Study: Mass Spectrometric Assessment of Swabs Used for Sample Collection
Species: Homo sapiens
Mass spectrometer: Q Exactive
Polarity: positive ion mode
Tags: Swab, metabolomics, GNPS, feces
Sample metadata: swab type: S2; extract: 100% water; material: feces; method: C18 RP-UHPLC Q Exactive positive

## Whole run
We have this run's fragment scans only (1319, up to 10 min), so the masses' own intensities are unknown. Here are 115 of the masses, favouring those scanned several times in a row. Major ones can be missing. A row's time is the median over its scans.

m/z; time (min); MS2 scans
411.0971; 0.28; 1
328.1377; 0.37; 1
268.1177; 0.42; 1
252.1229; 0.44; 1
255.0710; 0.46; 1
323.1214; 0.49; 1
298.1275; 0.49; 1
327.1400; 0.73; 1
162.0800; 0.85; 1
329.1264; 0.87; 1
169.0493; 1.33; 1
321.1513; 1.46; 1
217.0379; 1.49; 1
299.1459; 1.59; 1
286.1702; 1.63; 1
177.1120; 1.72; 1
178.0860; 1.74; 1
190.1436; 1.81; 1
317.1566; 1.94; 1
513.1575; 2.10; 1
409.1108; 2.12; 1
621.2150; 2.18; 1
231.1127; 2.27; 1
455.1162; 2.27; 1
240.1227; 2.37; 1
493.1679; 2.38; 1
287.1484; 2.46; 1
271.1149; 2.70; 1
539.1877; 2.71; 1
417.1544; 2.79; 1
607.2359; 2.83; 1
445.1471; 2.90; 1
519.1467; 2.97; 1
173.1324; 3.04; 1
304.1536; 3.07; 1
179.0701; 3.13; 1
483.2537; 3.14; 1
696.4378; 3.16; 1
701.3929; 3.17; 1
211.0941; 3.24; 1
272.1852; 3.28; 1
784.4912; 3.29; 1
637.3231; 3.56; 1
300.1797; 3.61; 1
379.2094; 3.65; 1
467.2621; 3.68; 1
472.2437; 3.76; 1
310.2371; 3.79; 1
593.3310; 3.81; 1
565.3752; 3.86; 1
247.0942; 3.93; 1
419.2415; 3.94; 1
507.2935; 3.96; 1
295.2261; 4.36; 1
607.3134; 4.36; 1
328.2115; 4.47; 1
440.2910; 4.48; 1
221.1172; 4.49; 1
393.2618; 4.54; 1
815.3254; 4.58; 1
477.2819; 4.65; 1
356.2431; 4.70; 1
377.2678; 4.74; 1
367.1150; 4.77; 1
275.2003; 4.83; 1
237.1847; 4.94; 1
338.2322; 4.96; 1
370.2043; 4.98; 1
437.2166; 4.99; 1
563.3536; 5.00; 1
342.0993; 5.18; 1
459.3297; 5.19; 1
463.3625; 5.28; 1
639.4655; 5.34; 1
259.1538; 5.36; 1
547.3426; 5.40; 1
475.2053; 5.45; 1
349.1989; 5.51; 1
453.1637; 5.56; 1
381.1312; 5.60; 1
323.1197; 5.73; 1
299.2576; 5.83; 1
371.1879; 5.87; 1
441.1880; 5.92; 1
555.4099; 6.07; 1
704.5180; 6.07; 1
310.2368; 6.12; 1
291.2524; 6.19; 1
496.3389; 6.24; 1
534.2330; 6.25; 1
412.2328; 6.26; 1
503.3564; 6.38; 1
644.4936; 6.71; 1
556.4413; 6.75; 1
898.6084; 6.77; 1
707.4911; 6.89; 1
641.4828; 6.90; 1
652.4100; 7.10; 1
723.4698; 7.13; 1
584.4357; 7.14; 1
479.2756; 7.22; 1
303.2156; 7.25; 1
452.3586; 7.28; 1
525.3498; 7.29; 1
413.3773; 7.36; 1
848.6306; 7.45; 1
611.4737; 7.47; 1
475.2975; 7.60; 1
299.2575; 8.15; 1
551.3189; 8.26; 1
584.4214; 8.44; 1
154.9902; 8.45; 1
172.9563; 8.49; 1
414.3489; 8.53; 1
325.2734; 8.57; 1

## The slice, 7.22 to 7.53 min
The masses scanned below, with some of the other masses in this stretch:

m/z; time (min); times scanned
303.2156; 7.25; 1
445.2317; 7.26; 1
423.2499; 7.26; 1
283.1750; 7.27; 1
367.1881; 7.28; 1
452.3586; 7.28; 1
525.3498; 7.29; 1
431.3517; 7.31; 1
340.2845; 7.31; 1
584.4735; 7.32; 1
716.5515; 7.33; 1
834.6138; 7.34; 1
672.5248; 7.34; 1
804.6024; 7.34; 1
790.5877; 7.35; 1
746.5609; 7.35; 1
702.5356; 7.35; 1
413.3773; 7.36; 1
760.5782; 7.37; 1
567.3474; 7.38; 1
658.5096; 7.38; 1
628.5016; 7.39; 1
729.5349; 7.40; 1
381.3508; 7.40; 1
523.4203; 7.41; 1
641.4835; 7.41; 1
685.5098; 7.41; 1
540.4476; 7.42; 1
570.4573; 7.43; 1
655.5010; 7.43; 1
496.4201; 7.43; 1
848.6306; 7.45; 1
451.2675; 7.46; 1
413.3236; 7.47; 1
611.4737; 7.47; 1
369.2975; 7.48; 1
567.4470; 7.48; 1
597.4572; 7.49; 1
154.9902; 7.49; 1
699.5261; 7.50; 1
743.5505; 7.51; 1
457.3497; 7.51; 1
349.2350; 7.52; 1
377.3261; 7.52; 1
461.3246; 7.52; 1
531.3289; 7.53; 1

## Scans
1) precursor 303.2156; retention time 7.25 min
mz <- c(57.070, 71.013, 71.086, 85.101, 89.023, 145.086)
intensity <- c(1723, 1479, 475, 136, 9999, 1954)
Tentatively dibutyl 2-butoxybutanedioate, CCCCOC(=O)CC(OCCCC)C(=O)OCCCC (C16H30O5, [M+H]+). Confidence 0.60.
Peak formulas, by exact mass: 57.070 C4H9+ | 71.013 C3H3O2+ | 71.086 C5H11+ | 89.023 C3H5O3+ | 145.086 C7H13O3+
Candidates for C16H30O5 [M+H]+, with the chance of each: dibutyl 2-butoxybutanedioate, CCCCOC(=O)CC(OCCCC)C(=O)OCCCC 60% | bis(2-methylpropyl) 2-(2-methylpropoxy)butanedioate, CC(C)COC(=O)CC(OCC(C)C)C(=O)OCC(C)C 9% | something else 31%

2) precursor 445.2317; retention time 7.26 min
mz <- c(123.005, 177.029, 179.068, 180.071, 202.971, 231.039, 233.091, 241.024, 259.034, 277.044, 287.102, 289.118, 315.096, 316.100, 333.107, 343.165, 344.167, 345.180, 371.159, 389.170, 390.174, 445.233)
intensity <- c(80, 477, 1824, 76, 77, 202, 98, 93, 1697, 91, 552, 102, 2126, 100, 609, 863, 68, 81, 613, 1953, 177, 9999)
Tentatively dibutyl 2-dibutoxyphosphorylbutanedioate, CCCCOC(=O)CC(C(=O)OCCCC)P(=O)(OCCCC)OCCCC (C20H39O7P, [M+Na]+). Confidence 0.54.
Peak formulas, by exact mass: 177.029 C4H11NaO4P+ | 179.068 C8H12NaO3+ | 231.039 C7H13NaO5P+ | 233.091 C8H19NaO4P+ | 259.034 C8H13NaO6P+ | 277.044 C8H15NaO7P+ | 287.102 C11H21NaO5P+ | 289.118 C11H23NaO5P+ | 315.096 C12H21NaO6P+ | 333.107 C12H23NaO7P+ | 343.165 C15H29NaO5P+ | 371.159 C16H29NaO6P+ (C4H10O lost) | 389.170 C16H31NaO7P+ (C4H8 lost) | 445.233 precursor
Candidates for C20H39O7P [M+Na]+, with the chance of each: dibutyl 2-dibutoxyphosphorylbutanedioate, CCCCOC(=O)CC(C(=O)OCCCC)P(=O)(OCCCC)OCCCC 54% | CC(C)COC(=O)CC(C(=O)OCC(C)C)P(=O)(OCC(C)C)OCC(C)C (in silico) 6% | something else 40%

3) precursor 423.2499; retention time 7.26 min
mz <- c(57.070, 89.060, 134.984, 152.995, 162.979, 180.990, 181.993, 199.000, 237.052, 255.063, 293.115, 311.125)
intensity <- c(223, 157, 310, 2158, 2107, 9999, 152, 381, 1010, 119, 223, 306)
Elutes with scan 2, and together they fit one molecule, C20H39O7P, as [M+Na]+ there and [M+H]+ here. Tentatively dibutyl 2-dibutoxyphosphorylbutanedioate, CCCCOC(=O)CC(C(=O)OCCCC)P(=O)(OCCCC)OCCCC (C20H39O7P, [M+H]+). Confidence 0.63. Likely class: Organic phosphonic acids and derivatives.
Peak formulas, by exact mass: 152.995 C3H6O5P+ | 162.979 C4H4O5P+ | 180.990 C4H6O6P+ | 237.052 C8H14O6P+
Candidates for C20H39O7P [M+H]+, with the chance of each: dibutyl 2-dibutoxyphosphorylbutanedioate, CCCCOC(=O)CC(C(=O)OCCCC)P(=O)(OCCCC)OCCCC 63% | something else 37%

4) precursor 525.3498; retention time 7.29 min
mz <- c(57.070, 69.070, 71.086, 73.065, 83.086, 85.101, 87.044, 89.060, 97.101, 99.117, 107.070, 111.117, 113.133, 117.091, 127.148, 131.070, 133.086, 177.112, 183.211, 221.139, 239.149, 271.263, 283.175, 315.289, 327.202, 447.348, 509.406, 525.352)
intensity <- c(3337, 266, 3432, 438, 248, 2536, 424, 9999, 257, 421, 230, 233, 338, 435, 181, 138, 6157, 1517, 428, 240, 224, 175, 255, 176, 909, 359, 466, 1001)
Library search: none. Tentative formulas, best first: C26H50N2NaO7+, score 0.18. Fragments with one fitting formula: 133.086 C6H13O3+, 89.060 C4H9O2+, 85.101 C6H13+, 71.086 C5H11+, 57.070 C4H9+.

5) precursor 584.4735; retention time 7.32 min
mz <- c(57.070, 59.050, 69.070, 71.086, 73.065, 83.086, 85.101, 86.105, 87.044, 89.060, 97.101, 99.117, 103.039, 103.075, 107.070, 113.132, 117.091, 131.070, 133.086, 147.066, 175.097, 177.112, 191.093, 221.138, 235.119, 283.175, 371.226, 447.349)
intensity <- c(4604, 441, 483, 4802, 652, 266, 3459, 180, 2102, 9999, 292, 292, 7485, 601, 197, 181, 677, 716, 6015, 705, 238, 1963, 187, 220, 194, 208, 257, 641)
Tentatively CCCCCCCCCCCCCCOCCOCCOCCOCCOCCOCCOCCOCCO or a related isomer (C30H62O9, [M+NH4]+). Confidence 0.51.
Peak formulas, by exact mass: 57.070 C4H9+ | 59.050 C3H7O+ | 69.070 C5H9+ | 71.086 C5H11+ | 73.065 C4H9O+ | 85.101 C6H13+ | 87.044 C4H7O2+ | 89.060 C4H9O2+ | 103.039 C4H7O3+ | 103.075 C5H11O2+ | 117.091 C6H13O2+ | 131.070 C6H11O3+ | 133.086 C6H13O3+ | 147.066 C6H11O4+ | 177.112 C8H17O4+

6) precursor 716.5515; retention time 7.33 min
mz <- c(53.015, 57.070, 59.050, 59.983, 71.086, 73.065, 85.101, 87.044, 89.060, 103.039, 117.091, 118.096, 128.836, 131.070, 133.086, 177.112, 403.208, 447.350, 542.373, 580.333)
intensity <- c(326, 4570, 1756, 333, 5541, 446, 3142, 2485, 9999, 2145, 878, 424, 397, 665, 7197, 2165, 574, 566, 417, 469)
Tentatively CCCCCCCCCCCCCCOCCOCCOCCOCCOCCOCCOCCOCCOCCOCCOCCO or a related isomer (C36H74O12, [M+NH4]+). Confidence 0.55. Likely class: Organooxygen compounds.
Peak formulas, by exact mass: 57.070 C4H9+ | 59.050 C3H7O+ | 71.086 C5H11+ | 73.065 C4H9O+ | 85.101 C6H13+ | 87.044 C4H7O2+ | 89.060 C4H9O2+ | 103.039 C4H7O3+ | 117.091 C6H13O2+ | 131.070 C6H11O3+ | 133.086 C6H13O3+ | 177.112 C8H17O4+

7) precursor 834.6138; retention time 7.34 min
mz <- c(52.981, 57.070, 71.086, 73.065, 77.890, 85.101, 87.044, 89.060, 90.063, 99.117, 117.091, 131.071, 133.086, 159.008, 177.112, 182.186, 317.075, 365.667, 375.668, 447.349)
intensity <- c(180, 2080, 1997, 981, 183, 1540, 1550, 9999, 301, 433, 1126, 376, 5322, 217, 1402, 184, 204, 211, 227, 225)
Likely formula C41H84O15 ([M+NH4]+, ion C41H88NO15+). Confidence 0.82.
Peak formulas, by exact mass: 57.070 C4H9+ | 71.086 C5H11+ | 73.065 C4H9O+ | 85.101 C6H13+ | 87.044 C4H7O2+ | 89.060 C4H9O2+ | 99.117 C7H15+ | 117.091 C6H13O2+ | 133.086 C6H13O3+ | 177.112 C8H17O4+
Candidates for C41H84O15 [M+NH4]+, with the chance of each: CCCCCCCCCCCCCOCCOCCOCCOCCOCCOCCOCCOCCOCCOCCOCCOCCOCCOCCO 28% | CC(C)CCCCCCCCCCOCCOCCOCCOCCOCCOCCOCCOCCOCCOCCOCCOCCOCCOCCO 6% | something else 66%

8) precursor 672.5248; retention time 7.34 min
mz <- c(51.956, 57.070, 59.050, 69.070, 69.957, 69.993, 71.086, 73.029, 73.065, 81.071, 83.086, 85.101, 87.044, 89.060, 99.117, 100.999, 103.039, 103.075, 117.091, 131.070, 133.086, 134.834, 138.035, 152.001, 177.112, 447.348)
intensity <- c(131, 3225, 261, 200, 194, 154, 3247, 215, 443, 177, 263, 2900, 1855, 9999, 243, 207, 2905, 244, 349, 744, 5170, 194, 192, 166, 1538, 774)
Tentatively CCCCCCCCCCCCCCOCCOCCOCCOCCOCCOCCOCCOCCOCCOCCO or a related isomer (C34H70O11, [M+NH4]+). Confidence 0.59.
Peak formulas, by exact mass: 57.070 C4H9+ | 71.086 C5H11+ | 73.065 C4H9O+ | 85.101 C6H13+ | 87.044 C4H7O2+ | 89.060 C4H9O2+ | 103.039 C4H7O3+ | 131.070 C6H11O3+ | 133.086 C6H13O3+ | 177.112 C8H17O4+

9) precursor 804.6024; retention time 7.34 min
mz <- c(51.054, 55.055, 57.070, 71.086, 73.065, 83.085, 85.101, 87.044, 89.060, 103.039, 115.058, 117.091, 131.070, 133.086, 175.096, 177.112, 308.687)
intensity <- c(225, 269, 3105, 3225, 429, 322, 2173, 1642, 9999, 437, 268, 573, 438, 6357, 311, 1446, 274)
Tentatively CCCCCCCCCCCCCCOCCOCCOCCOCCOCCOCCOCCOCCOCCOCCOCCOCCOCCO or a related isomer (C40H82O14, [M+NH4]+). Confidence 0.52. Likely class: Organooxygen compounds.
Peak formulas, by exact mass: 57.070 C4H9+ | 71.086 C5H11+ | 73.065 C4H9O+ | 85.101 C6H13+ | 87.044 C4H7O2+ | 89.060 C4H9O2+ | 103.039 C4H7O3+ | 117.091 C6H13O2+ | 131.070 C6H11O3+ | 133.086 C6H13O3+ | 177.112 C8H17O4+

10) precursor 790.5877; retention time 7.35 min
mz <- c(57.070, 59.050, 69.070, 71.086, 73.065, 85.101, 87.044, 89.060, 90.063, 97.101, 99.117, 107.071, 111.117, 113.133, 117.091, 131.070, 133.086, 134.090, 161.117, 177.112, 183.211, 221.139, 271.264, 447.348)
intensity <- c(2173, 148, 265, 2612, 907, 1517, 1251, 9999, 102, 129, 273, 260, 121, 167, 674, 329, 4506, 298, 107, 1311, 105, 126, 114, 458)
Likely formula C39H80O14 ([M+NH4]+, ion C39H84NO14+). Confidence 0.90.
Peak formulas, by exact mass: 57.070 C4H9+ | 71.086 C5H11+ | 73.065 C4H9O+ | 85.101 C6H13+ | 87.044 C4H7O2+ | 89.060 C4H9O2+ | 117.091 C6H13O2+ | 133.086 C6H13O3+ | 177.112 C8H17O4+
Candidates for C39H80O14 [M+NH4]+, with the chance of each: CCCCCCCCCCCCCOCCOCCOCCOCCOCCOCCOCCOCCOCCOCCOCCOCCOCCO 26% | CC(C)CCCCCCCCCCOCCOCCOCCOCCOCCOCCOCCOCCOCCOCCOCCOCCOCCO 5% | something else 69%

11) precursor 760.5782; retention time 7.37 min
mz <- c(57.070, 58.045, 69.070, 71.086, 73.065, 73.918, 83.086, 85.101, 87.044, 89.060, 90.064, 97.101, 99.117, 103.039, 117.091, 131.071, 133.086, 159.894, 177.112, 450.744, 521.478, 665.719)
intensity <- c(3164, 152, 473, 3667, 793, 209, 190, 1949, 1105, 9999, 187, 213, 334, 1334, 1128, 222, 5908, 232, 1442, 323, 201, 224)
Tentatively CCCCCCCCCCCCCCOCCOCCOCCOCCOCCOCCOCCOCCOCCOCCOCCOCCO or a related isomer (C38H78O13, [M+NH4]+). Confidence 0.52.
Peak formulas, by exact mass: 57.070 C4H9+ | 69.070 C5H9+ | 71.086 C5H11+ | 73.065 C4H9O+ | 85.101 C6H13+ | 87.044 C4H7O2+ | 89.060 C4H9O2+ | 103.039 C4H7O3+ | 117.091 C6H13O2+ | 133.086 C6H13O3+ | 177.112 C8H17O4+

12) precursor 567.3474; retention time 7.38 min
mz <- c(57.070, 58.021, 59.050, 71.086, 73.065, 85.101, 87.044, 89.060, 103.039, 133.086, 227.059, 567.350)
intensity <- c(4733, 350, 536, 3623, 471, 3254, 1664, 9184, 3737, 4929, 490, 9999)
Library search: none. No formula scored well. Fragments with one fitting formula: 133.086 C6H13O3+, 103.039 C4H7O3+, 89.060 C4H9O2+, 87.044 C4H7O2+, 85.101 C6H13+, 73.065 C4H9O+, 71.086 C5H11+, 59.050 C3H7O+, 57.070 C4H9+.

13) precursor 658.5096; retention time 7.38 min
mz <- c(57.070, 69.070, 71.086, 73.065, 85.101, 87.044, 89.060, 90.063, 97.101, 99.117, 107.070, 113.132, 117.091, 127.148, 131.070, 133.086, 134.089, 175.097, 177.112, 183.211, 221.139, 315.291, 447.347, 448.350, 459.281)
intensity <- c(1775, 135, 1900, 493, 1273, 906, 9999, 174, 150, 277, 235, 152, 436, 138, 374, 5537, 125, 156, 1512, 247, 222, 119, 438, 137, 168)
Tentatively C13-Alcohol-10-ethoxylate, CCCCCCCCCCCCCOCCOCCOCCOCCOCCOCCOCCOCCOCCOCCO or a related isomer (C33H68O11, [M+NH4]+). Confidence 0.53.
Peak formulas, by exact mass: 57.070 C4H9+ | 71.086 C5H11+ | 73.065 C4H9O+ | 85.101 C6H13+ | 87.044 C4H7O2+ | 89.060 C4H9O2+ | 117.091 C6H13O2+ | 133.086 C6H13O3+ | 177.112 C8H17O4+
Candidates for C33H68O11 [M+NH4]+, with the chance of each: C13-Alcohol-10-ethoxylate, CCCCCCCCCCCCCOCCOCCOCCOCCOCCOCCOCCOCCOCCOCCO 38% | CC(C)CCCCCCCCCCOCCOCCOCCOCCOCCOCCOCCOCCOCCOCCO 4% | something else 58%

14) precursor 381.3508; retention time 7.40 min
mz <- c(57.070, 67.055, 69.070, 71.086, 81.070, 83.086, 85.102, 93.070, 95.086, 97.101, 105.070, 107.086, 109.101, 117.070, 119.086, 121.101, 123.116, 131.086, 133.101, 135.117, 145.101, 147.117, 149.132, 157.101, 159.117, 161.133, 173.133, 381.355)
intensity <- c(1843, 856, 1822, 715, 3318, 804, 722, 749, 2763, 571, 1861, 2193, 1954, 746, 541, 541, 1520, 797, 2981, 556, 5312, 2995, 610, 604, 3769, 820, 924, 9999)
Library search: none. Tentative formulas, best first: C28H45+, score 0.88. Assuming C28H45+: assigned ions: 173.133 C13H17+, 161.133 C12H17+, 159.117 C12H15+, 157.101 C12H13+, 149.132 C11H17+, 147.117 C11H15+, 145.101 C11H13+, 135.117 C10H15+, 133.101 C10H13+, 131.086 C10H11+, 123.116 C9H15+, 121.101 C9H13+, 119.086 C9H11+, 117.070 C9H9+, 109.101 C8H13+, 107.086 C8H11+, 105.070 C8H9+, 97.101 C7H13+, 95.086 C7H11+, 93.070 C7H9+, 85.102 C6H13+, 83.086 C6H11+, 81.070 C6H9+, 71.086 C5H11+, 69.070 C5H9+, 67.055 C5H7+, 57.070 C4H9+.

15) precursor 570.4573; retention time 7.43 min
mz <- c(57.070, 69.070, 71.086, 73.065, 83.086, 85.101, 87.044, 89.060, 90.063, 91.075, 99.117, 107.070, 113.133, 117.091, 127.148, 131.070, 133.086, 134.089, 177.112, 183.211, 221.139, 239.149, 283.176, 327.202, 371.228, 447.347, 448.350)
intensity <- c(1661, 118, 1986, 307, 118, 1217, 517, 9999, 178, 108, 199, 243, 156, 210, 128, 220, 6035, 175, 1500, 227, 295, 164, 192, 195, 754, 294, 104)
Likely formula C29H60O9 ([M+NH4]+, ion C29H64NO9+). Confidence 0.93.
Peak formulas, by exact mass: 57.070 C4H9+ | 71.086 C5H11+ | 85.101 C6H13+ | 87.044 C4H7O2+ | 89.060 C4H9O2+ | 133.086 C6H13O3+ | 177.112 C8H17O4+ | 371.228 C16H35O9+
Candidates for C29H60O9 [M+NH4]+, with the chance of each: CCCCCCCCCCCC(C)OCCOCCOCCOCCOCCOCCOCCOCCO 26% | CCCCCCCCCCCCCOCCOCCOCCOCCOCCOCCOCCOCCO 14% | CCCCCCCCCCC(CC)OCCOCCOCCOCCOCCOCCOCCOCCO (in silico) 4% | CCCCCCC(CCCCCC)OCCOCCOCCOCCOCCOCCOCCOCCO (in silico) 3% | something else 53%

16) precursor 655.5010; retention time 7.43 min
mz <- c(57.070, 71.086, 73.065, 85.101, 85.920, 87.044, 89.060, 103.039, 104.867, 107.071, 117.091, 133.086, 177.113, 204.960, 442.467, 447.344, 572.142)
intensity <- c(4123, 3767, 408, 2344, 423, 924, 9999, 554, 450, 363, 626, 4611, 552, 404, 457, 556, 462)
Tentatively CCCCCCCCCCCCCCOCCOCCOCCOCCOCCOCCOCCOCCOCCOCCO or a related isomer (C34H70O11, [M+H]+). Confidence 0.67.
Peak formulas, by exact mass: 57.070 C4H9+ | 71.086 C5H11+ | 73.065 C4H9O+ | 85.101 C6H13+ | 87.044 C4H7O2+ | 89.060 C4H9O2+ | 103.039 C4H7O3+ | 117.091 C6H13O2+ | 133.086 C6H13O3+ | 177.113 C8H17O4+

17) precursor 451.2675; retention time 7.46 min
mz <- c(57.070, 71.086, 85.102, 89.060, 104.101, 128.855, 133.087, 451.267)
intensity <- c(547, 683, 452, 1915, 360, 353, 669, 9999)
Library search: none. Tentative formulas, best first: C25H39O7+, score 0.29. Fragments with one fitting formula: 133.087 C6H13O3+, 89.060 C4H9O2+, 85.102 C6H13+, 71.086 C5H11+, 57.070 C4H9+.

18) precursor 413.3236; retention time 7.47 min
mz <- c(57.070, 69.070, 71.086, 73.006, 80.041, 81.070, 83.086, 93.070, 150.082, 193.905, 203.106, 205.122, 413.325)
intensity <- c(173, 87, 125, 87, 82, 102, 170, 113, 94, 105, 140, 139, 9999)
Tentatively 2-[2-[2-(2-tetradecoxyethoxy)ethoxy]ethoxy]ethanol, CCCCCCCCCCCCCCOCCOCCOCCOCCO or a related isomer (C22H46O5, [M+Na]+). Confidence 0.55. Likely class: Organooxygen compounds. Another ion of the same compound would help confirm this.
Peak formulas, by exact mass: 57.070 C4H9+ | 69.070 C5H9+ | 71.086 C5H11+ | 81.070 C6H9+ | 83.086 C6H11+ | 93.070 C7H9+ | 413.325 precursor

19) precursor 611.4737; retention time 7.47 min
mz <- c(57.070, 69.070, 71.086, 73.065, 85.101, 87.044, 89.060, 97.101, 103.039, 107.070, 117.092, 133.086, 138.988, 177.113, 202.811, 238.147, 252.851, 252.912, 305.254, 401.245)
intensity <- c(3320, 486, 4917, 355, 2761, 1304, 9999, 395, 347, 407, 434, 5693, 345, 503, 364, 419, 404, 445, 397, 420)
Tentatively CCCCCCCCCCCCCCOCCOCCOCCOCCOCCOCCOCCOCCOCCO or a related isomer (C32H66O10, [M+H]+). Confidence 0.56. Likely class: Organooxygen compounds.
Peak formulas, by exact mass: 57.070 C4H9+ | 69.070 C5H9+ | 71.086 C5H11+ | 85.101 C6H13+ | 87.044 C4H7O2+ | 89.060 C4H9O2+ | 107.070 C4H11O3+ | 117.092 C6H13O2+ | 133.086 C6H13O3+ | 177.113 C8H17O4+

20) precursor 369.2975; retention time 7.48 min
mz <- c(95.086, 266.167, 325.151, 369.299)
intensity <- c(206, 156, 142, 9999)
Best ion formula, uncertain: C22H41O4+. A better scan would help confirm this.

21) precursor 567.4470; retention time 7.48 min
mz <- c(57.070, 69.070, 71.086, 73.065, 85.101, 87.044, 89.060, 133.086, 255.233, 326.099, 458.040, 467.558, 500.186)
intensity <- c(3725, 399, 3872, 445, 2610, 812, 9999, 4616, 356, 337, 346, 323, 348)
Tentatively CCCCCCCCCCCCCCOCCOCCOCCOCCOCCOCCOCCOCCO or a related isomer (C30H62O9, [M+H]+). Confidence 0.51.
Peak formulas, by exact mass: 57.070 C4H9+ | 71.086 C5H11+ | 73.065 C4H9O+ | 85.101 C6H13+ | 87.044 C4H7O2+ | 89.060 C4H9O2+ | 133.086 C6H13O3+

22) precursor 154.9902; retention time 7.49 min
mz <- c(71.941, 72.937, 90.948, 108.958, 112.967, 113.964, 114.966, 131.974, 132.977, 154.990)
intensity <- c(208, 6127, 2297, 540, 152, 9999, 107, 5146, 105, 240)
Reads as inorganic or metal-containing ion. Confidence 0.80.

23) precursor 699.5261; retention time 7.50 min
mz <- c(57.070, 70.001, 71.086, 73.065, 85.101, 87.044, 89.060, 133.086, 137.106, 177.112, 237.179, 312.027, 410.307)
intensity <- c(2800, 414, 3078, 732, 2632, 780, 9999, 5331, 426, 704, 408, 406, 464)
Tentatively CCCCCCCCCCCCCCOCCOCCOCCOCCOCCOCCOCCOCCOCCOCCOCCO or a related isomer (C36H74O12, [M+H]+). Confidence 0.54.
Peak formulas, by exact mass: 57.070 C4H9+ | 71.086 C5H11+ | 73.065 C4H9O+ | 85.101 C6H13+ | 87.044 C4H7O2+ | 89.060 C4H9O2+ | 133.086 C6H13O3+ | 177.112 C8H17O4+

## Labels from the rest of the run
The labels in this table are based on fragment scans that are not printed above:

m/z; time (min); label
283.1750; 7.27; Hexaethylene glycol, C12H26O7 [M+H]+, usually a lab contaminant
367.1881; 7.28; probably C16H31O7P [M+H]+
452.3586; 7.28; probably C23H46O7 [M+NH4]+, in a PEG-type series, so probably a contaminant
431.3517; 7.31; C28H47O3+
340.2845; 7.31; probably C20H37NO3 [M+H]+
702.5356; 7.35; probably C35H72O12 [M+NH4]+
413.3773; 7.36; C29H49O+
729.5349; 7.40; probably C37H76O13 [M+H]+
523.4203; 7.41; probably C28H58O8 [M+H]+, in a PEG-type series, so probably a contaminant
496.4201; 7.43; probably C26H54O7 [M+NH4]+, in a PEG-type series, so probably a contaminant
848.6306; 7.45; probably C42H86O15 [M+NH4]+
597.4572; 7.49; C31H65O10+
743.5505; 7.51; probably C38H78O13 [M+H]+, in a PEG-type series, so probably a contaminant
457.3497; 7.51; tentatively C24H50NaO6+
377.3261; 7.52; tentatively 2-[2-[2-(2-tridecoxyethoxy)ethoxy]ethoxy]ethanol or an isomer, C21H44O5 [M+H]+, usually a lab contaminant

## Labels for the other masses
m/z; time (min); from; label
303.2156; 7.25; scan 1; tentatively dibutyl 2-butoxybutanedioate, C16H30O5 [M+H]+, usually a lab contaminant
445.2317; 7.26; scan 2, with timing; probably [M+Na]+ of the molecule that gives 423.2499 (tentatively dibutyl 2-dibutoxyphosphorylbutanedioate), usually a lab contaminant
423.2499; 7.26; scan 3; tentatively dibutyl 2-dibutoxyphosphorylbutanedioate, C20H39O7P [M+H]+, usually a lab contaminant
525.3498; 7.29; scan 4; unassigned
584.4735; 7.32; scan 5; tentatively CCCCCCCCCCCCCCOCCOCCOCCOCCOCCOCCOCCOCCO or an isomer, C30H62O9 [M+NH4]+, usually a lab contaminant
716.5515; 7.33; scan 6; tentatively CCCCCCCCCCCCCCOCCOCCOCCOCCOCCOCCOCCOCCOCCOCCOCCO or an isomer, C36H74O12 [M+NH4]+, usually a lab contaminant
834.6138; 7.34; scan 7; probably C41H84O15 [M+NH4]+
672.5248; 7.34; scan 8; tentatively CCCCCCCCCCCCCCOCCOCCOCCOCCOCCOCCOCCOCCOCCOCCO or an isomer, C34H70O11 [M+NH4]+, usually a lab contaminant
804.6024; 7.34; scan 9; tentatively CCCCCCCCCCCCCCOCCOCCOCCOCCOCCOCCOCCOCCOCCOCCOCCOCCOCCO or an isomer, C40H82O14 [M+NH4]+, usually a lab contaminant
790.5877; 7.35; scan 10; probably C39H80O14 [M+NH4]+
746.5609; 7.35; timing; probably [M+NH4]+ of the molecule that gives 729.5349 (C37H76O13)
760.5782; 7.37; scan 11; tentatively CCCCCCCCCCCCCCOCCOCCOCCOCCOCCOCCOCCOCCOCCOCCOCCOCCO or an isomer, C38H78O13 [M+NH4]+, usually a lab contaminant
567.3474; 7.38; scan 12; unassigned
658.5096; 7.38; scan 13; tentatively C13-Alcohol-10-ethoxylate or an isomer, C33H68O11 [M+NH4]+, usually a lab contaminant
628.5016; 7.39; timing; probably [M+NH4]+ of the molecule that gives 611.4737 (tentatively CCCCCCCCCCCCCCOCCOCCOCCOCCOCCOCCOCCOCCOCCO or an isomer), usually a lab contaminant
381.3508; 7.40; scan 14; unassigned
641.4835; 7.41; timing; probably [M+H]+ of the molecule that gives 658.5096 (tentatively C13-Alcohol-10-ethoxylate or an isomer), usually a lab contaminant
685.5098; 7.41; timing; probably [M+H]+ of the molecule that gives 702.5356 (C35H72O12)
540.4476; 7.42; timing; probably [M+NH4]+ of the molecule that gives 523.4203 (C28H58O8), in a PEG-type series, so probably a contaminant
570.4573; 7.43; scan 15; probably C29H60O9 [M+NH4]+
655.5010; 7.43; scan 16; tentatively CCCCCCCCCCCCCCOCCOCCOCCOCCOCCOCCOCCOCCOCCOCCO or an isomer, C34H70O11 [M+H]+, usually a lab contaminant
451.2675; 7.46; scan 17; unassigned
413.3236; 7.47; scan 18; tentatively 2-[2-[2-(2-tetradecoxyethoxy)ethoxy]ethoxy]ethanol or an isomer, C22H46O5 [M+Na]+, usually a lab contaminant
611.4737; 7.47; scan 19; tentatively CCCCCCCCCCCCCCOCCOCCOCCOCCOCCOCCOCCOCCOCCO or an isomer, C32H66O10 [M+H]+, usually a lab contaminant
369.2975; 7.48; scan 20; tentatively C22H41O4+
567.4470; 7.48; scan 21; tentatively CCCCCCCCCCCCCCOCCOCCOCCOCCOCCOCCOCCOCCO or an isomer, C30H62O9 [M+H]+, usually a lab contaminant
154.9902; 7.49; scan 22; probably an inorganic or metal-containing ion
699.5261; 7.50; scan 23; tentatively CCCCCCCCCCCCCCOCCOCCOCCOCCOCCOCCOCCOCCOCCOCCOCCO or an isomer, C36H74O12 [M+H]+, usually a lab contaminant
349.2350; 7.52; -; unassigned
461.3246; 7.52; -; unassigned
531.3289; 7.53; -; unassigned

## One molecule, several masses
- At 7.26 min, 2 masses probably come from one molecule, tentatively dibutyl 2-dibutoxyphosphorylbutanedioate (C20H39O7P), usually a lab contaminant: 423.2499 [M+H]+ and 445.2317 [M+Na]+.
- At 7.35 min, 2 masses probably come from one molecule, C35H72O12: 702.5356 [M+NH4]+ and 685.5098 [M+H]+.
- At 7.38 min, 2 masses probably come from one molecule, tentatively C13-Alcohol-10-ethoxylate or an isomer (C33H68O11), usually a lab contaminant: 658.5096 [M+NH4]+ and 641.4835 [M+H]+.
- At 7.40 min, 2 masses probably come from one molecule, C37H76O13: 729.5349 [M+H]+ and 746.5609 [M+NH4]+.
- At 7.41 min, 2 masses probably come from one molecule, C28H58O8, in a PEG-type series, so probably a contaminant: 523.4203 [M+H]+ and 540.4476 [M+NH4]+.
- At 7.47 min, 2 masses probably come from one molecule, tentatively CCCCCCCCCCCCCCOCCOCCOCCOCCOCCOCCOCCOCCOCCO or an isomer (C32H66O10), usually a lab contaminant: 611.4737 [M+H]+ and 628.5016 [M+NH4]+.